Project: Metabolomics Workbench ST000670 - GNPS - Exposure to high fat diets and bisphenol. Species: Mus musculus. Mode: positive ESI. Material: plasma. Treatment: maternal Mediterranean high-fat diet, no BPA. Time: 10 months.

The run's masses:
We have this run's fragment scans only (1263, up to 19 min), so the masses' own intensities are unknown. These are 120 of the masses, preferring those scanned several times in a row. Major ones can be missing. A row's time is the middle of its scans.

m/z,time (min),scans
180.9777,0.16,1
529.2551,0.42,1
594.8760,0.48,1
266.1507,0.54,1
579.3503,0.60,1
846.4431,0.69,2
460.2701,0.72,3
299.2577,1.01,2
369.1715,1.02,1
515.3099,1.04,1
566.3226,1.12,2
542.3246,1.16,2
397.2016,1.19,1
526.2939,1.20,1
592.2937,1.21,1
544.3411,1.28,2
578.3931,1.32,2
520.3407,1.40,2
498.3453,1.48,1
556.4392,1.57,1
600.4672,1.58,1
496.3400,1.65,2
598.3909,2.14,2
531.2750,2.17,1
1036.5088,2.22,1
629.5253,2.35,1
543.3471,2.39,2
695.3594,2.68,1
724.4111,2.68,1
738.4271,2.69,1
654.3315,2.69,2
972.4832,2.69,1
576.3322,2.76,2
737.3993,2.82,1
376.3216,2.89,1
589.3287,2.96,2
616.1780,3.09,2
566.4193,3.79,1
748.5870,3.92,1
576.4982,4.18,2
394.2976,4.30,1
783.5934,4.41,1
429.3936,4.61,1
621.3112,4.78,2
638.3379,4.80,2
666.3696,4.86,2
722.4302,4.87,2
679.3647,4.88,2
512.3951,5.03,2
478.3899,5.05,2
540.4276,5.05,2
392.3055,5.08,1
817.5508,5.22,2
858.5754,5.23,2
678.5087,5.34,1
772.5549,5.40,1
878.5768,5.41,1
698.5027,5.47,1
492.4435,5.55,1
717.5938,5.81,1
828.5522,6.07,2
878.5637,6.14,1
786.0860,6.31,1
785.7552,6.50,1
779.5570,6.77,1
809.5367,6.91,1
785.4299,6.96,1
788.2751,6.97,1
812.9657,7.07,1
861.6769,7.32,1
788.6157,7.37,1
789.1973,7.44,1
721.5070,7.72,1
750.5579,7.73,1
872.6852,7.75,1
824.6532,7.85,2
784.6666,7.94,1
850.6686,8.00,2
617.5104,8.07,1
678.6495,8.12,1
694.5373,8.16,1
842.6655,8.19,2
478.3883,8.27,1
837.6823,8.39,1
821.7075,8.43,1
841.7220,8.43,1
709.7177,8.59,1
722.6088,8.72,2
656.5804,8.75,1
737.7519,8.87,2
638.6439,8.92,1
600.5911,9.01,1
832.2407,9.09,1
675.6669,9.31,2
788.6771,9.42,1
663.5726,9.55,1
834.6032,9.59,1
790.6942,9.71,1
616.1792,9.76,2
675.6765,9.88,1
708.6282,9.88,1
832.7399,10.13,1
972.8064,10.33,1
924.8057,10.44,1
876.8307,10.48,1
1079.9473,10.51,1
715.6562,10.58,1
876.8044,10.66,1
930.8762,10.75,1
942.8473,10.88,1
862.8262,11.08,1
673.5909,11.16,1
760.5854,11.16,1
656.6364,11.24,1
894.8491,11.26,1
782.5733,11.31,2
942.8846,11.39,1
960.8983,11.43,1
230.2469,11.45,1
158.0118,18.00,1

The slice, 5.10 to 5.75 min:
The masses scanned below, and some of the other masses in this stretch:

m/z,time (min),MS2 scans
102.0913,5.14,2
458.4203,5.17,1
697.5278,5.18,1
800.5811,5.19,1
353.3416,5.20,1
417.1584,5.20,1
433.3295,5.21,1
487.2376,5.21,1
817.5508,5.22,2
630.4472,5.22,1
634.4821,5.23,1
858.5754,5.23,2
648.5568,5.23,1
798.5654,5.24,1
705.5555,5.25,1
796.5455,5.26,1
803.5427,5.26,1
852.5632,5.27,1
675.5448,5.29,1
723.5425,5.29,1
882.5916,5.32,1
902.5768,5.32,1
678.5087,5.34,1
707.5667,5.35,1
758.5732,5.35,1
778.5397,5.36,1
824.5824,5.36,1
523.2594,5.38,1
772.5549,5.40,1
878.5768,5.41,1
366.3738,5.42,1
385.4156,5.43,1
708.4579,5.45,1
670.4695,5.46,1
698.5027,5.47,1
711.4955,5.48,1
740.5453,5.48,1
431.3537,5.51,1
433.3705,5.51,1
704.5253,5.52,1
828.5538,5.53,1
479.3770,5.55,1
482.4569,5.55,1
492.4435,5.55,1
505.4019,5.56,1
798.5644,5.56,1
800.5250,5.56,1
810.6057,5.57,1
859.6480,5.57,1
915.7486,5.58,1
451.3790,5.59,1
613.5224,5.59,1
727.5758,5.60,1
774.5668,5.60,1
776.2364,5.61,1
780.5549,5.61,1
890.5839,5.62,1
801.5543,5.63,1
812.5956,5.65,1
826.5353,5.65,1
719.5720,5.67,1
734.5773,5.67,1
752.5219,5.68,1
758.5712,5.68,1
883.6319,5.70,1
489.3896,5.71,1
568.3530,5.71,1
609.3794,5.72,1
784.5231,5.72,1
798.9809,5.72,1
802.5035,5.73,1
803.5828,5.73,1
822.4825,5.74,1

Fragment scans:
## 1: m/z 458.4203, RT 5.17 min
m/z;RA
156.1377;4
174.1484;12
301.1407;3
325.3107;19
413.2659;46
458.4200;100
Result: Tentative composition C27H56NO4+.

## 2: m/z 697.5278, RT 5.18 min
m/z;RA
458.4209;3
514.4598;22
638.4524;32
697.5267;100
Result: Lipid SM 32:1;O2 (C37H75N2O6P, [M+Na]+); chains and positions are not fixed.
Peaks:
- 697.5267: C37H75N2NaO6P+ (precursor)
- 638.4524: C34H66NNaO6P+ (C3H9N lost)

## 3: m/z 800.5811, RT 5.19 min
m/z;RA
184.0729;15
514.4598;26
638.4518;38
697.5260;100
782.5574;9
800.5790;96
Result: Tentative composition C44H83NO9P+. This scan alone may not settle the call.

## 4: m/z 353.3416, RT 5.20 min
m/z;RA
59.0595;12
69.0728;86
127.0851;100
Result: Tentative composition C23H45O2+. This scan alone may not settle the call.

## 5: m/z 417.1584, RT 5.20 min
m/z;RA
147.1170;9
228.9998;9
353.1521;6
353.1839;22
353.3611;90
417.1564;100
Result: Tentative composition C19H31O6P2+. This scan alone may not settle the call. Some main peaks are unassigned, so the spectrum may be mixed.

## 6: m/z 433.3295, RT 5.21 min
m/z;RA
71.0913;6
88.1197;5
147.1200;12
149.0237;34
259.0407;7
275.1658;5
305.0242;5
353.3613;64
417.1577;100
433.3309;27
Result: Tentative composition C27H45O4+. This scan alone may not settle the call. Some main peaks are unassigned, so the spectrum may be mixed.

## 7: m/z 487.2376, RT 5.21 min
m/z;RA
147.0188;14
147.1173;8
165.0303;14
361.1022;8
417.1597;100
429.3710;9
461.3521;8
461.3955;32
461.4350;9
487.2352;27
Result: Tentative composition C24H41O6P2+.
Peaks:
- 487.2352: C24H41O6P2+ (precursor)
- 417.1597: C19H31O6P2+ (C5H10 lost)
- 147.1173: C11H15+
Possible structures for C24H40O6P2 [M+H]+ (probability):
- 0.18 CC(C)(C)COP1OCC2(CO1)COP(Oc1ccc(C(C)(C)C)cc1C(C)(C)C)OC2 (in silico)
- 0.82 other

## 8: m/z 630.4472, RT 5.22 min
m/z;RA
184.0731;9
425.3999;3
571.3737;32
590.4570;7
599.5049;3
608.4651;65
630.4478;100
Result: Tentative composition C32H66NNaO7P+.

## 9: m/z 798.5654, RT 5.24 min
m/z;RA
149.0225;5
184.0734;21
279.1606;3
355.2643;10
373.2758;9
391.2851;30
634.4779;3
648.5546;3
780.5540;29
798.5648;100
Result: Ion C44H81NO9P+, likely [M+H]+ of C44H80NO9P; structure open. Class: Glycerophospholipids.
Peaks:
- 798.5648: C44H81NO9P+ (precursor)
- 780.5540: C44H79NO8P+ (H2O lost)
- 648.5546: C40H74NO5+ (C4H7O4P lost)
- 391.2851: C24H39O4+
- 373.2758: C24H37O3+
- 355.2643: C24H35O2+
- 279.1606: C16H23O4+
- 184.0734: C5H15NO4P+
- 149.0225: C8H5O3+

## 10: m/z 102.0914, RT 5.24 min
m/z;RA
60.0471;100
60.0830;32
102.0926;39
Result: Tentative composition C5H12NO+.

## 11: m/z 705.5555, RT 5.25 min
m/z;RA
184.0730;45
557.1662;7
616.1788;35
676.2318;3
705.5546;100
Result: Tentative composition C38H78N2O7P+.
Peaks:
- 705.5546: C38H78N2O7P+ (precursor)
- 184.0730: C5H15NO4P+

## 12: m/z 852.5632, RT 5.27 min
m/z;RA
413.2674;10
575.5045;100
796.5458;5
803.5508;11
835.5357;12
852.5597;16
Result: phosphatidylinositol; PI 34:2; C43H79O13P; [M+NH4]+. Only the total of carbons and double bonds is known.
Peaks:
- 852.5597: C43H83NO13P+ (precursor)
- 835.5357: C43H80O13P+ (NH3 lost)
- 575.5045: C37H67O4+

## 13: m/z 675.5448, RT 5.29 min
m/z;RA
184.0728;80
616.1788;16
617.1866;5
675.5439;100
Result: Level 3: SM 32:1;O2 | C37H75N2O6P | [M+H]+.
Peaks:
- 675.5439: C37H76N2O6P+ (precursor)
- 184.0728: C5H15NO4P+

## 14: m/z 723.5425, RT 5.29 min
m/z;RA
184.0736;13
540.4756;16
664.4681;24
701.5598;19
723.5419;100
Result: Ion C39H77N2NaO6P+, likely [M+Na]+ of C39H77N2O6P; structure open. Class: Sphingolipids.
Peaks:
- 723.5419: C39H77N2NaO6P+ (precursor)
- 664.4681: C36H68NNaO6P+ (C3H9N lost)

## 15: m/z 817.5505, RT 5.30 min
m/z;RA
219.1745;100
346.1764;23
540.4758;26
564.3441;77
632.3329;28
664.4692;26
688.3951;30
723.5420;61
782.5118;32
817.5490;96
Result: Tentative composition C48H73N4O7+. Class: Benzene and substituted derivatives. This scan alone may not settle the call.
Peaks:
- 817.5490: C48H73N4O7+ (precursor)
- 782.5118: C48H68N3O6+ (H2O + NH3 lost)
- 688.3951: C40H54N3O7+ (C8H19N lost)
- 632.3329: C36H46N3O7+ (C12H27N lost)
- 564.3441: C33H46N3O5+
- 346.1764: C18H24N3O4+
- 219.1745: C15H23O+

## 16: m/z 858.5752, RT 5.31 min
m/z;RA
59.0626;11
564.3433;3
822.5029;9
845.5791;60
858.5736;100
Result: Tentative composition C50H76N5O7+. Another ion of the same compound would help confirm this.

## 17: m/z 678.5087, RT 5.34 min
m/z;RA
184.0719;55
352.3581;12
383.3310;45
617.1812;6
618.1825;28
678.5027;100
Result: Fragments are those of a phosphatidylcholine. Mass fits PC 28:0, C36H72NO8P, as [M+H]+.
Peaks:
- 678.5027: C36H73NO8P+ (precursor)
- 352.3581: C23H46NO+

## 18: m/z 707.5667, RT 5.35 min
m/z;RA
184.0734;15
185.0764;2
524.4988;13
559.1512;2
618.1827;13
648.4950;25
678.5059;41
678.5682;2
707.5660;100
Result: Reads as siloxane background ion. This scan alone may not settle the call.

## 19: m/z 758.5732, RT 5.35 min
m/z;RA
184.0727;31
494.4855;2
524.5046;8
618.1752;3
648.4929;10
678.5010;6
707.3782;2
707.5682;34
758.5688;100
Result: Lipid: PC 34:2 (C42H80NO8P, [M+H]+).
Peaks:
- 758.5688: C42H81NO8P+ (precursor)
- 648.4929: C35H71NO7P+ (C7H10O lost)
- 524.5046: C33H66NO3+
- 184.0727: C5H15NO4P+

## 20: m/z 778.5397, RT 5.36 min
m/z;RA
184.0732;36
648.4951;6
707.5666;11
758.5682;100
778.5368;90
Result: Tentative composition C44H77NO8P+.

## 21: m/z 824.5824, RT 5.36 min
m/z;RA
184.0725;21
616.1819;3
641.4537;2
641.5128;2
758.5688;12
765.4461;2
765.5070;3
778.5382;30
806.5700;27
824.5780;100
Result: Ion C46H83NO9P+, likely [M+H]+ of C46H82NO9P; structure open. Class: Glycerophospholipids.
Peaks:
- 824.5780: C46H83NO9P+ (precursor)
- 806.5700: C46H81NO8P+ (H2O lost)
- 778.5382: C44H77NO8P+ (C2H6O lost)
- 765.5070: C43H74O9P+ (C3H9N lost)
- 758.5688: C42H81NO8P+ (C4H2O lost)
- 641.4537: C36H66O7P+ (C10H17NO2 lost)
- 184.0725: C5H15NO4P+

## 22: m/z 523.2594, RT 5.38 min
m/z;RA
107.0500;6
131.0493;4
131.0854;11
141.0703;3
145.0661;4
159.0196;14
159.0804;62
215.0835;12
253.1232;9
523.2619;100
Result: Low-mass fragments fit 141.0703 C11H9+, 131.0854 C10H11+, 107.0500 C7H7O+.

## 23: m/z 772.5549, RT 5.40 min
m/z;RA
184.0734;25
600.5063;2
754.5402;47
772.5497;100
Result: A weak lead: PC 34:3;O, C42H78NO9P, [M+H]+. This scan alone may not settle the call.
Peaks:
- 772.5497: C42H79NO9P+ (precursor)
- 754.5402: C42H77NO8P+ (H2O lost)
- 184.0734: C5H15NO4P+

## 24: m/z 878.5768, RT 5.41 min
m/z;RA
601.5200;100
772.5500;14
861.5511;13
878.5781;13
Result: Ion C45H85NO13P+, likely [M+NH4]+ of C45H81O13P; structure open. Class: Glycerophospholipids.
Peaks:
- 878.5781: C45H85NO13P+ (precursor)
- 861.5511: C45H82O13P+ (NH3 lost)
- 772.5500: C42H79NO9P+ (C3H6O4 lost)
- 601.5200: C39H69O4+

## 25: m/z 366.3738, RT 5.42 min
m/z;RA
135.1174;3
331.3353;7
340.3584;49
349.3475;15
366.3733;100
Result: Composition C24H48NO+; not identified further.
Peaks:
- 366.3733: C24H48NO+ (precursor)
- 349.3475: C24H45O+ (NH3 lost)
- 340.3584: C22H46NO+ (C2H2 lost)
- 331.3353: C24H43+ (H2O + NH3 lost)
- 135.1174: C10H15+

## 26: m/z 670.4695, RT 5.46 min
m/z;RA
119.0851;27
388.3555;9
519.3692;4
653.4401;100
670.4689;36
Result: Ion C40H64NO7+, likely [M+NH4]+ of C40H60O7; structure open.
Peaks:
- 670.4689: C40H64NO7+ (precursor)
- 653.4401: C40H61O7+ (NH3 lost)
- 519.3692: C31H51O6+ (C9H13NO lost)
- 119.0851: C9H11+

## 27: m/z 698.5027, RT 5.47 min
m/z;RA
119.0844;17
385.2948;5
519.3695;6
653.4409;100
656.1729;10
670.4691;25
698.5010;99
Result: Losses from the precursor: C2H4 to 670.4691, C2H7N to 653.4409.

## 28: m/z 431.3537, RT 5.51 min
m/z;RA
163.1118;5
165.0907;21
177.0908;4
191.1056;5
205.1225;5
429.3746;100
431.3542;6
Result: Tentative composition C28H47O3+. This scan alone may not settle the call. Some main peaks are unassigned, so the spectrum may be mixed.

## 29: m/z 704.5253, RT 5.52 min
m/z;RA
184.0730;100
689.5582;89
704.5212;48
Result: Lipid PC 30:1 (C38H74NO8P, [M+H]+); chains and positions are not fixed.
Peaks:
- 704.5212: C38H75NO8P+ (precursor)
- 184.0730: C5H15NO4P+

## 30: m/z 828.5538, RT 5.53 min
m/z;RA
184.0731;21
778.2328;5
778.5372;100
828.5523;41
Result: Tentative composition C48H79NO8P+.
Peaks:
- 828.5523: C48H79NO8P+ (precursor)
- 778.5372: C44H77NO8P+ (C4H2 lost)
- 184.0731: C5H15NO4P+

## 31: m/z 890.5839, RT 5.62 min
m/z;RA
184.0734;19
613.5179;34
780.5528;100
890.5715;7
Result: Composition C46H85NO13P+; not identified further. Class: Glycerophospholipids.
Peaks:
- 890.5715: C46H85NO13P+ (precursor)
- 613.5179: C40H69O4+
- 184.0734: C5H15NO4P+

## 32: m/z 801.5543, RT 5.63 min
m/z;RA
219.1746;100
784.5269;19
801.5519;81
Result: [M+NH4]+ of C48H69N3O6; best candidate, uncertain: Irganox 3114, CC(C)(C)c1cc(Cn2c(=O)n(Cc3cc(C(C)(C)C)c(O)c(C(C)(C)C)c3)c(=O)n(Cc3cc(C(C)(C)C)c(O)c(C(C)(C)C)c3)c2=O)cc(C(C)(C)C)c1O. Class: Benzene and substituted derivatives.
Peaks:
- 801.5519: C48H73N4O6+ (precursor)
- 784.5269: C48H70N3O6+ (NH3 lost)
- 219.1746: C15H23O+
Possible structures for C48H69N3O6 [M+NH4]+ (probability):
- 0.65 Irganox 3114, CC(C)(C)c1cc(Cn2c(=O)n(Cc3cc(C(C)(C)C)c(O)c(C(C)(C)C)c3)c(=O)n(Cc3cc(C(C)(C)C)c(O)c(C(C)(C)C)c3)c2=O)cc(C(C)(C)C)c1O
- 0.35 other

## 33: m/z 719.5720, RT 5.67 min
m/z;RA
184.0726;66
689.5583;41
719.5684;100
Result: Ion C39H80N2O7P+, likely [M+H]+ of C39H79N2O7P; structure open.
Peaks:
- 719.5684: C39H80N2O7P+ (precursor)
- 689.5583: C38H78N2O6P+ (CH2O lost)
- 184.0726: C5H15NO4P+

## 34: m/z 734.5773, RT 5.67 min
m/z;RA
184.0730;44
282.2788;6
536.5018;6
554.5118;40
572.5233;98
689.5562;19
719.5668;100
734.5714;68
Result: Losses from the precursor: CH3NO to 689.5562, C6H10O5 to 572.5233, C6H12O6 to 554.5118.

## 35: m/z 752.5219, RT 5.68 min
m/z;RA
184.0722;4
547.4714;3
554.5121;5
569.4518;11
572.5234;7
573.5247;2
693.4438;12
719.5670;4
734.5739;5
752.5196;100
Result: Likely the lipid PC 32:2 (C40H76NO8P, [M+Na]+).
Peaks:
- 752.5196: C40H76NNaO8P+ (precursor)
- 693.4438: C37H67NaO8P+ (C3H9N lost)
- 572.5234: C34H70NO5+ (C6H6NaO3P lost)
- 554.5121: C34H68NO4+ (C6H8NaO4P lost)

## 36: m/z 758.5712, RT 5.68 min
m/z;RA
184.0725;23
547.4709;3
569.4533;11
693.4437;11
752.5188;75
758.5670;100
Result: Tentative composition C42H81NO8P+. This scan alone may not settle the call.

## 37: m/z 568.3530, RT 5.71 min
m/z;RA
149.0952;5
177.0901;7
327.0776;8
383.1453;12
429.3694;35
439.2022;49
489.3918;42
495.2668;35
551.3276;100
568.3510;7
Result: Ion C34H51NO4P+, likely [M+NH4]+ of C34H47O4P; structure open. This scan alone may not settle the call.
Peaks:
- 568.3510: C34H51NO4P+ (precursor)
- 551.3276: C34H48O4P+ (NH3 lost)
- 495.2668: C30H40O4P+ (C4H11N lost)
- 439.2022: C26H32O4P+ (C8H19N lost)
- 327.0776: C18H16O4P+
- 149.0952: C10H13O+
Possible structures for C34H47O4P [M+NH4]+ (probability):
- 0.16 bis(2,4-ditert-butylphenyl) phenyl phosphate, CC(C)(C)c1ccc(OP(=O)(Oc2ccccc2)Oc2ccc(C(C)(C)C)cc2C(C)(C)C)c(C(C)(C)C)c1
- 0.08 CC(C)(C)c1ccc(OP(=O)(Oc2ccc(C(C)(C)C)cc2)Oc2ccc(C(C)(C)C)cc2C(C)(C)C)cc1 (in silico)
- 0.76 other

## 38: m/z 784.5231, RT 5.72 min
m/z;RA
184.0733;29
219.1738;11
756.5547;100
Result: Tentative composition C48H70N3O6+. This scan alone may not settle the call. Some main peaks are unassigned, so the spectrum may be mixed.

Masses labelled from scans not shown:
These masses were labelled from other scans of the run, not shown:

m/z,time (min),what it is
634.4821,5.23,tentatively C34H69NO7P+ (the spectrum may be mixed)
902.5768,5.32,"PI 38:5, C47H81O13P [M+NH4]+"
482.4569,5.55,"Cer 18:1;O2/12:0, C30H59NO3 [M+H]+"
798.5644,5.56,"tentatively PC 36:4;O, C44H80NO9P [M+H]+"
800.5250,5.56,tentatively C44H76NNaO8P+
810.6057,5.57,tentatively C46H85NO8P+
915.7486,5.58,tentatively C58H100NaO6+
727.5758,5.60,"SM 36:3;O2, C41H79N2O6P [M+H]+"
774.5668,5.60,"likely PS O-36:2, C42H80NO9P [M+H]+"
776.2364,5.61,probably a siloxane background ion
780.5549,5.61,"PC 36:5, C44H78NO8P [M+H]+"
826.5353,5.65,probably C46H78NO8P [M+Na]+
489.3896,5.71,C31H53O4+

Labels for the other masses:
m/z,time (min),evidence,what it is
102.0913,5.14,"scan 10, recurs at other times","tentatively C5H12NO+ (perhaps background, or a peak's tail)"
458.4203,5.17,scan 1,tentatively C27H56NO4+
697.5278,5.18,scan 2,"SM 32:1;O2, C37H75N2O6P [M+Na]+"
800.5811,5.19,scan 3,tentatively C44H83NO9P+
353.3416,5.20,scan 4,tentatively C23H45O2+
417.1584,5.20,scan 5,tentatively C19H31O6P2+ (the spectrum may be mixed)
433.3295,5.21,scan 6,tentatively C27H45O4+ (the spectrum may be mixed)
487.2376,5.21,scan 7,tentatively C24H41O6P2+
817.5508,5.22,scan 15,tentatively C48H73N4O7+
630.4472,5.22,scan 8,tentatively C32H66NNaO7P+
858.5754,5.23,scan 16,tentatively C50H76N5O7+
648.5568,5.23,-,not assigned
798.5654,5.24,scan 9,probably C44H80NO9P [M+H]+
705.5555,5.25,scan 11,tentatively C38H78N2O7P+
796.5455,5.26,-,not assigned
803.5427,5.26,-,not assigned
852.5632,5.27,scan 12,"PI 34:2, C43H79O13P [M+NH4]+"
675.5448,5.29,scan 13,"SM 32:1;O2, C37H75N2O6P [M+H]+"
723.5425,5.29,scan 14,probably C39H77N2O6P [M+Na]+
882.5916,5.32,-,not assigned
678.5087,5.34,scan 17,"PC 28:0, C36H72NO8P [M+H]+"
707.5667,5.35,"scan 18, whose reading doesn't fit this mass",not assigned
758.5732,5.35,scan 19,"PC 34:2, C42H80NO8P [M+H]+"
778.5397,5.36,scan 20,tentatively C44H77NO8P+
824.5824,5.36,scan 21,probably C46H82NO9P [M+H]+
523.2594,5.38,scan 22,not assigned
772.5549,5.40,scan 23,"tentatively PC 34:3;O, C42H78NO9P [M+H]+"
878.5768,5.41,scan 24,probably C45H81O13P [M+NH4]+
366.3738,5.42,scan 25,C24H48NO+
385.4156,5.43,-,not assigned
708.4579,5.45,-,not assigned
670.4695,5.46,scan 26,probably C40H60O7 [M+NH4]+
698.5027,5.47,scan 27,not assigned
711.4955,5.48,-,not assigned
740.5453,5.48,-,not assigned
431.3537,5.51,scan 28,tentatively C28H47O3+ (the spectrum may be mixed)
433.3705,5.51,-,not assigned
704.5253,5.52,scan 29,"PC 30:1, C38H74NO8P [M+H]+"
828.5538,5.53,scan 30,tentatively C48H79NO8P+
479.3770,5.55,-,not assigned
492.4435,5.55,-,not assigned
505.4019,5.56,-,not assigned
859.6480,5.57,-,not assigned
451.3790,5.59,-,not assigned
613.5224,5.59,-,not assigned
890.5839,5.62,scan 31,C46H85NO13P+
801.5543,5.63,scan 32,"tentatively Irganox 3114, C48H69N3O6 [M+NH4]+, usually a lab contaminant"
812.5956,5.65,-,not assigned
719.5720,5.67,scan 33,probably C39H79N2O7P [M+H]+
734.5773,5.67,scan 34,not assigned
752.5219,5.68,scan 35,"likely PC 32:2, C40H76NO8P [M+Na]+"
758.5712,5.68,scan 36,tentatively C42H81NO8P+
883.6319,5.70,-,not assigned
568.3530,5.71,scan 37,probably C34H47O4P [M+NH4]+
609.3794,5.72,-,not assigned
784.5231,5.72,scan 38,tentatively C48H70N3O6+ (the spectrum may be mixed)
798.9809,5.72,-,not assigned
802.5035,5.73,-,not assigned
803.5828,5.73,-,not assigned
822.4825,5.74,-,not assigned